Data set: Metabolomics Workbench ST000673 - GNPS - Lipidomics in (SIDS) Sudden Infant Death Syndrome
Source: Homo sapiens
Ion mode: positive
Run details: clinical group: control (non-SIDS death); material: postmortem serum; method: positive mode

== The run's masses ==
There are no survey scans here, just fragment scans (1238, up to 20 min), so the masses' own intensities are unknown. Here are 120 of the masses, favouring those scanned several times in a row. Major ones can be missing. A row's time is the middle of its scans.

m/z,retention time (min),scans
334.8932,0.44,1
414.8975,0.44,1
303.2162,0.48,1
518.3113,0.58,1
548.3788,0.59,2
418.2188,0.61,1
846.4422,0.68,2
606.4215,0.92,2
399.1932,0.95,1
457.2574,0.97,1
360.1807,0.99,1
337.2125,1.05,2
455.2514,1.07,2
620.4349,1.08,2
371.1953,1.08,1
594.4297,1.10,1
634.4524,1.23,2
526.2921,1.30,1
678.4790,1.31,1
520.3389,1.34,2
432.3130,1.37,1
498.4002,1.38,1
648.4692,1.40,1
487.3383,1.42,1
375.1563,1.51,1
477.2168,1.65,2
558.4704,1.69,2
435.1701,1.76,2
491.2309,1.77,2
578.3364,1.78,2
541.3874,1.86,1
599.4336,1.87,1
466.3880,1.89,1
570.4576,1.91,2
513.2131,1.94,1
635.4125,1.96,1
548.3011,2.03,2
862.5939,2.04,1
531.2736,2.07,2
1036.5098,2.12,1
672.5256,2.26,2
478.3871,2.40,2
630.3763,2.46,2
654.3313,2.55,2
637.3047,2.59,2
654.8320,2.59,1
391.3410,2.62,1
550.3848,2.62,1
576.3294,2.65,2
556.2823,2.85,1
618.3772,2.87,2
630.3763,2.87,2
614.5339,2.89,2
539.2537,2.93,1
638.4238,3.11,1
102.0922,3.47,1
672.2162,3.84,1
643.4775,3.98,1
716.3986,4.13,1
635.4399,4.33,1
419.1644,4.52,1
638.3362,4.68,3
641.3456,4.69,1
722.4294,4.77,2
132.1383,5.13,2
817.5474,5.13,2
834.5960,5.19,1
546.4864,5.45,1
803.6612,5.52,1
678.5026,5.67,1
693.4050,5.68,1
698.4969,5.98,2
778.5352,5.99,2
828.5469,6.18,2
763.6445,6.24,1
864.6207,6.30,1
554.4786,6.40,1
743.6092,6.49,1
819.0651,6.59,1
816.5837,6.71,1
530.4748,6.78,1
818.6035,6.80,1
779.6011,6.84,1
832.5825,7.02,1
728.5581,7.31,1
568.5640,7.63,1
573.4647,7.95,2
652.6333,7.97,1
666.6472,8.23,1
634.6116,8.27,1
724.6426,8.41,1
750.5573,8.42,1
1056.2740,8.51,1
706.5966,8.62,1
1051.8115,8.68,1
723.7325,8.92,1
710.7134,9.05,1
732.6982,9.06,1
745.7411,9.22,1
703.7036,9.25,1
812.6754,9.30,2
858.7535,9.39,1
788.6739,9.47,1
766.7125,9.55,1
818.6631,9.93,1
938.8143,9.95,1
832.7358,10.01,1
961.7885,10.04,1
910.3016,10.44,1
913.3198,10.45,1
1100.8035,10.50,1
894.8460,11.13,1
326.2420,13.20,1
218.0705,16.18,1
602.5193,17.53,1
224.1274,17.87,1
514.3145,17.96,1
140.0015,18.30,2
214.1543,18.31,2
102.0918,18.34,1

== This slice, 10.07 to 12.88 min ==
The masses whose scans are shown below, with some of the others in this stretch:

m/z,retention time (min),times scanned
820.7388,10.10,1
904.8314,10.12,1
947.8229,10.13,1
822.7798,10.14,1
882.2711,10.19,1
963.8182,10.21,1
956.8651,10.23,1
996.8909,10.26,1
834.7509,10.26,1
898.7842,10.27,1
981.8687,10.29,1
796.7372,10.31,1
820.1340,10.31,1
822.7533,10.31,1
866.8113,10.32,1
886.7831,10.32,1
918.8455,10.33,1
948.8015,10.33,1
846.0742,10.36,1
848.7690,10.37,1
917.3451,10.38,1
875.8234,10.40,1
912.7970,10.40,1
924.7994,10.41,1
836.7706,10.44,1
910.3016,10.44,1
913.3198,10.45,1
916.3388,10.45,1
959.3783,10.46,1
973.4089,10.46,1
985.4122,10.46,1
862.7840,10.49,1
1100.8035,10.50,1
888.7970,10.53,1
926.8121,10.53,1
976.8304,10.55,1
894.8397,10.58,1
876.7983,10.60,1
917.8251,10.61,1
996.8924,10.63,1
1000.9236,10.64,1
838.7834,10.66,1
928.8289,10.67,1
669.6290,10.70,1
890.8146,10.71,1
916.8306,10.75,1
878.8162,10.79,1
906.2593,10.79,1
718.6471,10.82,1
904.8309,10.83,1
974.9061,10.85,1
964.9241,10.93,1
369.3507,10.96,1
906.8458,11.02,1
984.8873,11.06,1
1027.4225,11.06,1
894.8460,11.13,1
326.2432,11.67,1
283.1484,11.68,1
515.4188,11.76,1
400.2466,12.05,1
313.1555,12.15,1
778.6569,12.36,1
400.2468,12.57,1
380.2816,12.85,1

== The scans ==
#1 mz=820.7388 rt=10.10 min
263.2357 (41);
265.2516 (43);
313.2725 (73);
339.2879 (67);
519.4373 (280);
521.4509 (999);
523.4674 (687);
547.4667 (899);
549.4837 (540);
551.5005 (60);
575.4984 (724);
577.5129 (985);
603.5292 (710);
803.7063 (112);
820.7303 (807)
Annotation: [M+NH4]+ of TG 48:2, C51H94O6 (rule-based lipid annotation). Only the total of carbons and double bonds is known.

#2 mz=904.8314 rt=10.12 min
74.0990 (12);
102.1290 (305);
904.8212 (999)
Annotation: Tentative composition C57H110NO6+. A better scan would help confirm this.

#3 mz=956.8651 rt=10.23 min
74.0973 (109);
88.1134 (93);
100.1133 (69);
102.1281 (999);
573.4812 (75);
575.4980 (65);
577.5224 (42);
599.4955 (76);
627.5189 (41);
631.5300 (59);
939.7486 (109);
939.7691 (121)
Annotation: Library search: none. Formula: undetermined. Small ions: 102.1281 C6H16N+, 74.0973 C4H12N+.

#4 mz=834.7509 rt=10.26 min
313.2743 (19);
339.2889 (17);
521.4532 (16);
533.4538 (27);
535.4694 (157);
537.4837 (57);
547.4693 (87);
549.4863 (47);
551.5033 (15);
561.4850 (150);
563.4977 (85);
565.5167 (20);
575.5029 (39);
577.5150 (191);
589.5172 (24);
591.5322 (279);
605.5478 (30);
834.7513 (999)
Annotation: Level 3: TG 49:2 | C52H96O6 | [M+NH4]+.

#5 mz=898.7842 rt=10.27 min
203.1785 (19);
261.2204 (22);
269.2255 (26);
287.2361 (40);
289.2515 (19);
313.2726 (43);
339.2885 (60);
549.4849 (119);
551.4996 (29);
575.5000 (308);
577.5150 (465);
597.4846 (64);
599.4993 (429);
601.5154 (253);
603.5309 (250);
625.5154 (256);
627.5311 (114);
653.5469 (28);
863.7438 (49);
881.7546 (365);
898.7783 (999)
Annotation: [M+NH4]+ of TG 54:5, C57H100O6 (rule-based lipid annotation).

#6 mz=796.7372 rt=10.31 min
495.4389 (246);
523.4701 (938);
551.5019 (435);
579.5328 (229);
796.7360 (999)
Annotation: Level 3: TG 46:0 | C49H94O6 | [M+NH4]+.

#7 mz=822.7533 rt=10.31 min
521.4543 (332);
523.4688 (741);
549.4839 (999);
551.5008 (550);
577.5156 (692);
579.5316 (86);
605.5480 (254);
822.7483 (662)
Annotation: Level 3: TG 48:1 | C51H96O6 | [M+NH4]+.

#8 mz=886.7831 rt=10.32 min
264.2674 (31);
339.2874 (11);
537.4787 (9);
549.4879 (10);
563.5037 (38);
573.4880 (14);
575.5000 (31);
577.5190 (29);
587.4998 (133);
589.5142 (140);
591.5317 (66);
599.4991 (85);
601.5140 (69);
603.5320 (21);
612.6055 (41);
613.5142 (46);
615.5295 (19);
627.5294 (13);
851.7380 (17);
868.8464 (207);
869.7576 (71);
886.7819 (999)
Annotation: Level 3: TG 53:4 | C56H100O6 | [M+NH4]+.

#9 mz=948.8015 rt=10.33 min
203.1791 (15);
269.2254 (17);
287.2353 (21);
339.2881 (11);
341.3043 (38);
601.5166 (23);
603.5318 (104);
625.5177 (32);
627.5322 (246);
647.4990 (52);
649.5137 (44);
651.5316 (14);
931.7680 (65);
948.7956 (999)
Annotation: triacylglycerol; TG 58:8; C61H102O6; [M+NH4]+.

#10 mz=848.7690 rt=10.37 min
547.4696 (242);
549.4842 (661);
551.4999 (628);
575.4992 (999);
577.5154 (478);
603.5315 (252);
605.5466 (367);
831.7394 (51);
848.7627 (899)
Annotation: Level 3: TG 50:2 | C53H98O6 | [M+NH4]+.

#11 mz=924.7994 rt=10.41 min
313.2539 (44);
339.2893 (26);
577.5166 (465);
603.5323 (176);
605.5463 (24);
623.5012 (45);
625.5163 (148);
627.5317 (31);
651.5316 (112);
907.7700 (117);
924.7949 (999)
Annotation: triacylglycerol; TG 56:6; C59H102O6; [M+NH4]+.

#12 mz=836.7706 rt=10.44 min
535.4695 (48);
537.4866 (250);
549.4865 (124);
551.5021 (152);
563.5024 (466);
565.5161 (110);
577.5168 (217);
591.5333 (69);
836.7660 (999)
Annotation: Level 3: TG 49:1 | C52H98O6 | [M+NH4]+.

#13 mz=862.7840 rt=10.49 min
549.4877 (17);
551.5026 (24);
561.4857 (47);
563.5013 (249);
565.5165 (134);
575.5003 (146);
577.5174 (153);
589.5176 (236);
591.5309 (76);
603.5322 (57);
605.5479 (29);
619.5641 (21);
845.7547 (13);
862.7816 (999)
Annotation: triacylglycerol; TG 51:2; C54H100O6; [M+NH4]+.

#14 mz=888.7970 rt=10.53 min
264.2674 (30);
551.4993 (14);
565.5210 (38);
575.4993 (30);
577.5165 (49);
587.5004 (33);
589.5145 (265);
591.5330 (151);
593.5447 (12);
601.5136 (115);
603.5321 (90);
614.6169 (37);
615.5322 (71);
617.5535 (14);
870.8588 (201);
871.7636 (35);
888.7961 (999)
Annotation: [M+NH4]+ of TG 53:3, C56H102O6 (rule-based lipid annotation).

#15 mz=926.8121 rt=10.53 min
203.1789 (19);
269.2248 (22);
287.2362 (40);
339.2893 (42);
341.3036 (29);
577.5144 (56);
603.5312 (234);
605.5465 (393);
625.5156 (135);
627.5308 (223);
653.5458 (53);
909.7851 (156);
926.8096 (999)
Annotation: [M+NH4]+ of TG 56:5, C59H104O6 (rule-based lipid annotation).

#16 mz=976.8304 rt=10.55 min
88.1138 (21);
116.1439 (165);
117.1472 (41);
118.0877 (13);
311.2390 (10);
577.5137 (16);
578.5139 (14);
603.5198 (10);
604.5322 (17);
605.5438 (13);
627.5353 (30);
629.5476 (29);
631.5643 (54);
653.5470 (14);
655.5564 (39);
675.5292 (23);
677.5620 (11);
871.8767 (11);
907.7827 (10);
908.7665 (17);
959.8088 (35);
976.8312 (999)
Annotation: The ion is C63H110NO6+.

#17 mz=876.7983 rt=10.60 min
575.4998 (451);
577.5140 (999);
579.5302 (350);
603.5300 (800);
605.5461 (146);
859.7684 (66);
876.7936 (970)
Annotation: Level 3: TG 52:2 | C55H102O6 | [M+NH4]+.

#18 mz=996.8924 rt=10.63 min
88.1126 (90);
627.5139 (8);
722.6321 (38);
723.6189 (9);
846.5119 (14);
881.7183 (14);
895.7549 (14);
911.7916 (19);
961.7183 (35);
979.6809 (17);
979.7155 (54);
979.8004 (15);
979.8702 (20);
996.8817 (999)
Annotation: Tentative composition C64H118NO6+.

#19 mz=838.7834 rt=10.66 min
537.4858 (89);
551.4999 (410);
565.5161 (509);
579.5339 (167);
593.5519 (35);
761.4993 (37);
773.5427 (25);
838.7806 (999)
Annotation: Level 3: TG 49:0 | C52H100O6 | [M+NH4]+.

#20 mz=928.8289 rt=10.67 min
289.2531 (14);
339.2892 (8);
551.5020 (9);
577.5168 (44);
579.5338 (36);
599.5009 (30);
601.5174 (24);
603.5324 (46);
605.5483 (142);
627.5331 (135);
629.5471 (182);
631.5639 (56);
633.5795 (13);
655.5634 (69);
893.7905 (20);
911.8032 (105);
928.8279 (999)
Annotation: triacylglycerol; TG 56:4; C59H106O6; [M+NH4]+.

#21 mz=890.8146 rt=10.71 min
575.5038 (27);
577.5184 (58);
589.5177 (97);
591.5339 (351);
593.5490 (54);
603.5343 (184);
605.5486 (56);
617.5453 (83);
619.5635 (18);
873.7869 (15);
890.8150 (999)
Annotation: [M+NH4]+ of TG 53:2, C56H104O6 (rule-based lipid annotation).

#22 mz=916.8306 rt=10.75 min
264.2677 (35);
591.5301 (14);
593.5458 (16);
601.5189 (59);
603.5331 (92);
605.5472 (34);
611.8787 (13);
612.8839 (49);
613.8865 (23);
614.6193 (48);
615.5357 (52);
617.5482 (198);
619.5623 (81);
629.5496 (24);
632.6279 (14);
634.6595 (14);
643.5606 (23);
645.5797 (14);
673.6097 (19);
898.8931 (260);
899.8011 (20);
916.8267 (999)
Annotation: [M+NH4]+ of TG 55:3, C58H106O6 (rule-based lipid annotation).

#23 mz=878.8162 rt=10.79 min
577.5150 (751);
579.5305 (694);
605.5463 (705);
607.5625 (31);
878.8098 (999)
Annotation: Level 3: TG 52:1 | C55H104O6 | [M+NH4]+.

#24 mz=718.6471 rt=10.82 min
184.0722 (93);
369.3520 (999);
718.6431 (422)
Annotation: Lipid: CE 22:4 (C49H80O2, [M+NH4]+).

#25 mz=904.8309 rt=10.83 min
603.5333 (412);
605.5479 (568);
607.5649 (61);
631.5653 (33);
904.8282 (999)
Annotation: Lipid: TG 54:2 (C57H106O6, [M+NH4]+).

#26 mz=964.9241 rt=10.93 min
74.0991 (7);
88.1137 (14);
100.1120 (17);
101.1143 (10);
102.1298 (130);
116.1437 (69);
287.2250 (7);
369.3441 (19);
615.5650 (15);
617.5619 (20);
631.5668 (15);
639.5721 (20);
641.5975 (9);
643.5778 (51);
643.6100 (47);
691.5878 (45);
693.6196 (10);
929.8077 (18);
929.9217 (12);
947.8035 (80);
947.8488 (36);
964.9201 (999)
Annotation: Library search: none. Formula: undetermined. Small ions: 116.1437 C7H18N+, 100.1120 C6H14N+.

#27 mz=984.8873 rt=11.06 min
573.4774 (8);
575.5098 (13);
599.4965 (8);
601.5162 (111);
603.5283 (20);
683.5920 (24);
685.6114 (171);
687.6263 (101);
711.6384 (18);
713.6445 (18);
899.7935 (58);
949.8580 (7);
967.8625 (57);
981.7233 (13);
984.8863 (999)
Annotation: Precursor ion composition C63H118NO6+; no structure assigned.

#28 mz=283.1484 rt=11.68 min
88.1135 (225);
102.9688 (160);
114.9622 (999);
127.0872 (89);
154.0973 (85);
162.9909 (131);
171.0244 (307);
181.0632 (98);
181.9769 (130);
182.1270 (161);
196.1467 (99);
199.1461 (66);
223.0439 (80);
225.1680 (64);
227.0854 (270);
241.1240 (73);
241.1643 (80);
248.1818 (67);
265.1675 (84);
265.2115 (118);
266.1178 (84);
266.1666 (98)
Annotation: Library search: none. Formula: undetermined. Precursor loses C4H8 to 227.0854. Small ions: 154.0973 C7H12N3O+, 127.0872 C6H11N2O+.

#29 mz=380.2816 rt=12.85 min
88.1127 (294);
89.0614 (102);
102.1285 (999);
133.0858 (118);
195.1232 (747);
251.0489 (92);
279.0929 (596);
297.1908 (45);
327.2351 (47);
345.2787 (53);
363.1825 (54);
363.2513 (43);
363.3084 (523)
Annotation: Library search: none. Formula: undetermined. Small ions: 102.1285 C6H16N+, 88.1127 C5H14N+.

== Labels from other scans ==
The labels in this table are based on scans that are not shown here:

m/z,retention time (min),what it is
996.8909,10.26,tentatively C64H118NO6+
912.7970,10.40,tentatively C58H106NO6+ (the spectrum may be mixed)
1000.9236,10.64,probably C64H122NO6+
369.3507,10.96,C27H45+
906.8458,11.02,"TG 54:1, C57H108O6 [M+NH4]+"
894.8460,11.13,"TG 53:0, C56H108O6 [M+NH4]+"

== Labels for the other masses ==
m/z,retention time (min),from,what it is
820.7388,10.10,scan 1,"TG 48:2, C51H94O6 [M+NH4]+"
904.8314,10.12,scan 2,tentatively C57H110NO6+
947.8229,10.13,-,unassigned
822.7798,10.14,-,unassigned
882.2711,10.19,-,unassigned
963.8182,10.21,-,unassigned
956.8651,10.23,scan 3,unassigned
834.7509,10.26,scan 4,"TG 49:2, C52H96O6 [M+NH4]+"
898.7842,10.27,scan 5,"TG 54:5, C57H100O6 [M+NH4]+"
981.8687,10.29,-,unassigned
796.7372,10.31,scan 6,"TG 46:0, C49H94O6 [M+NH4]+"
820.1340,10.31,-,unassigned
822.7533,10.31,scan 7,"TG 48:1, C51H96O6 [M+NH4]+"
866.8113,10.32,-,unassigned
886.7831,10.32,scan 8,"TG 53:4, C56H100O6 [M+NH4]+"
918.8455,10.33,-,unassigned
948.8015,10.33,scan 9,"TG 58:8, C61H102O6 [M+NH4]+"
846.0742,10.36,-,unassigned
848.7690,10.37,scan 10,"TG 50:2, C53H98O6 [M+NH4]+"
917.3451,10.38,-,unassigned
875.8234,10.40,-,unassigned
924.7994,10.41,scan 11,"TG 56:6, C59H102O6 [M+NH4]+"
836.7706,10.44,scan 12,"TG 49:1, C52H98O6 [M+NH4]+"
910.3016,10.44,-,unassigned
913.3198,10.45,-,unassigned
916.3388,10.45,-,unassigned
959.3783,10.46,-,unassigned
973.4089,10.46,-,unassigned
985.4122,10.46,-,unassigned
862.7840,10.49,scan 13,"TG 51:2, C54H100O6 [M+NH4]+"
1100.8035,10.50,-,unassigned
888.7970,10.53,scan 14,"TG 53:3, C56H102O6 [M+NH4]+"
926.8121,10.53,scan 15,"TG 56:5, C59H104O6 [M+NH4]+"
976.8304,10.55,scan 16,C63H110NO6+
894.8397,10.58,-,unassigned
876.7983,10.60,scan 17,"TG 52:2, C55H102O6 [M+NH4]+"
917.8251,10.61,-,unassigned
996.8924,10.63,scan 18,tentatively C64H118NO6+
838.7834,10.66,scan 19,"TG 49:0, C52H100O6 [M+NH4]+"
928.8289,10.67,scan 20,"TG 56:4, C59H106O6 [M+NH4]+"
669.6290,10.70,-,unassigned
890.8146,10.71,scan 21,"TG 53:2, C56H104O6 [M+NH4]+"
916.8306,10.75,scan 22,"TG 55:3, C58H106O6 [M+NH4]+"
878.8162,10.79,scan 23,"TG 52:1, C55H104O6 [M+NH4]+"
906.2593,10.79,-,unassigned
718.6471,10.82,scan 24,"CE 22:4, C49H80O2 [M+NH4]+"
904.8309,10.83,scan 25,"TG 54:2, C57H106O6 [M+NH4]+"
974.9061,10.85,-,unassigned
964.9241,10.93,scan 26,unassigned
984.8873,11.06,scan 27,C63H118NO6+
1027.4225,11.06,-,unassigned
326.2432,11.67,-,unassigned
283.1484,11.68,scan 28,unassigned
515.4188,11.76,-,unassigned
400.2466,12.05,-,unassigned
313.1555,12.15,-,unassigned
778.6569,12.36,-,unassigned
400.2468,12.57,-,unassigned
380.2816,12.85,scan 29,unassigned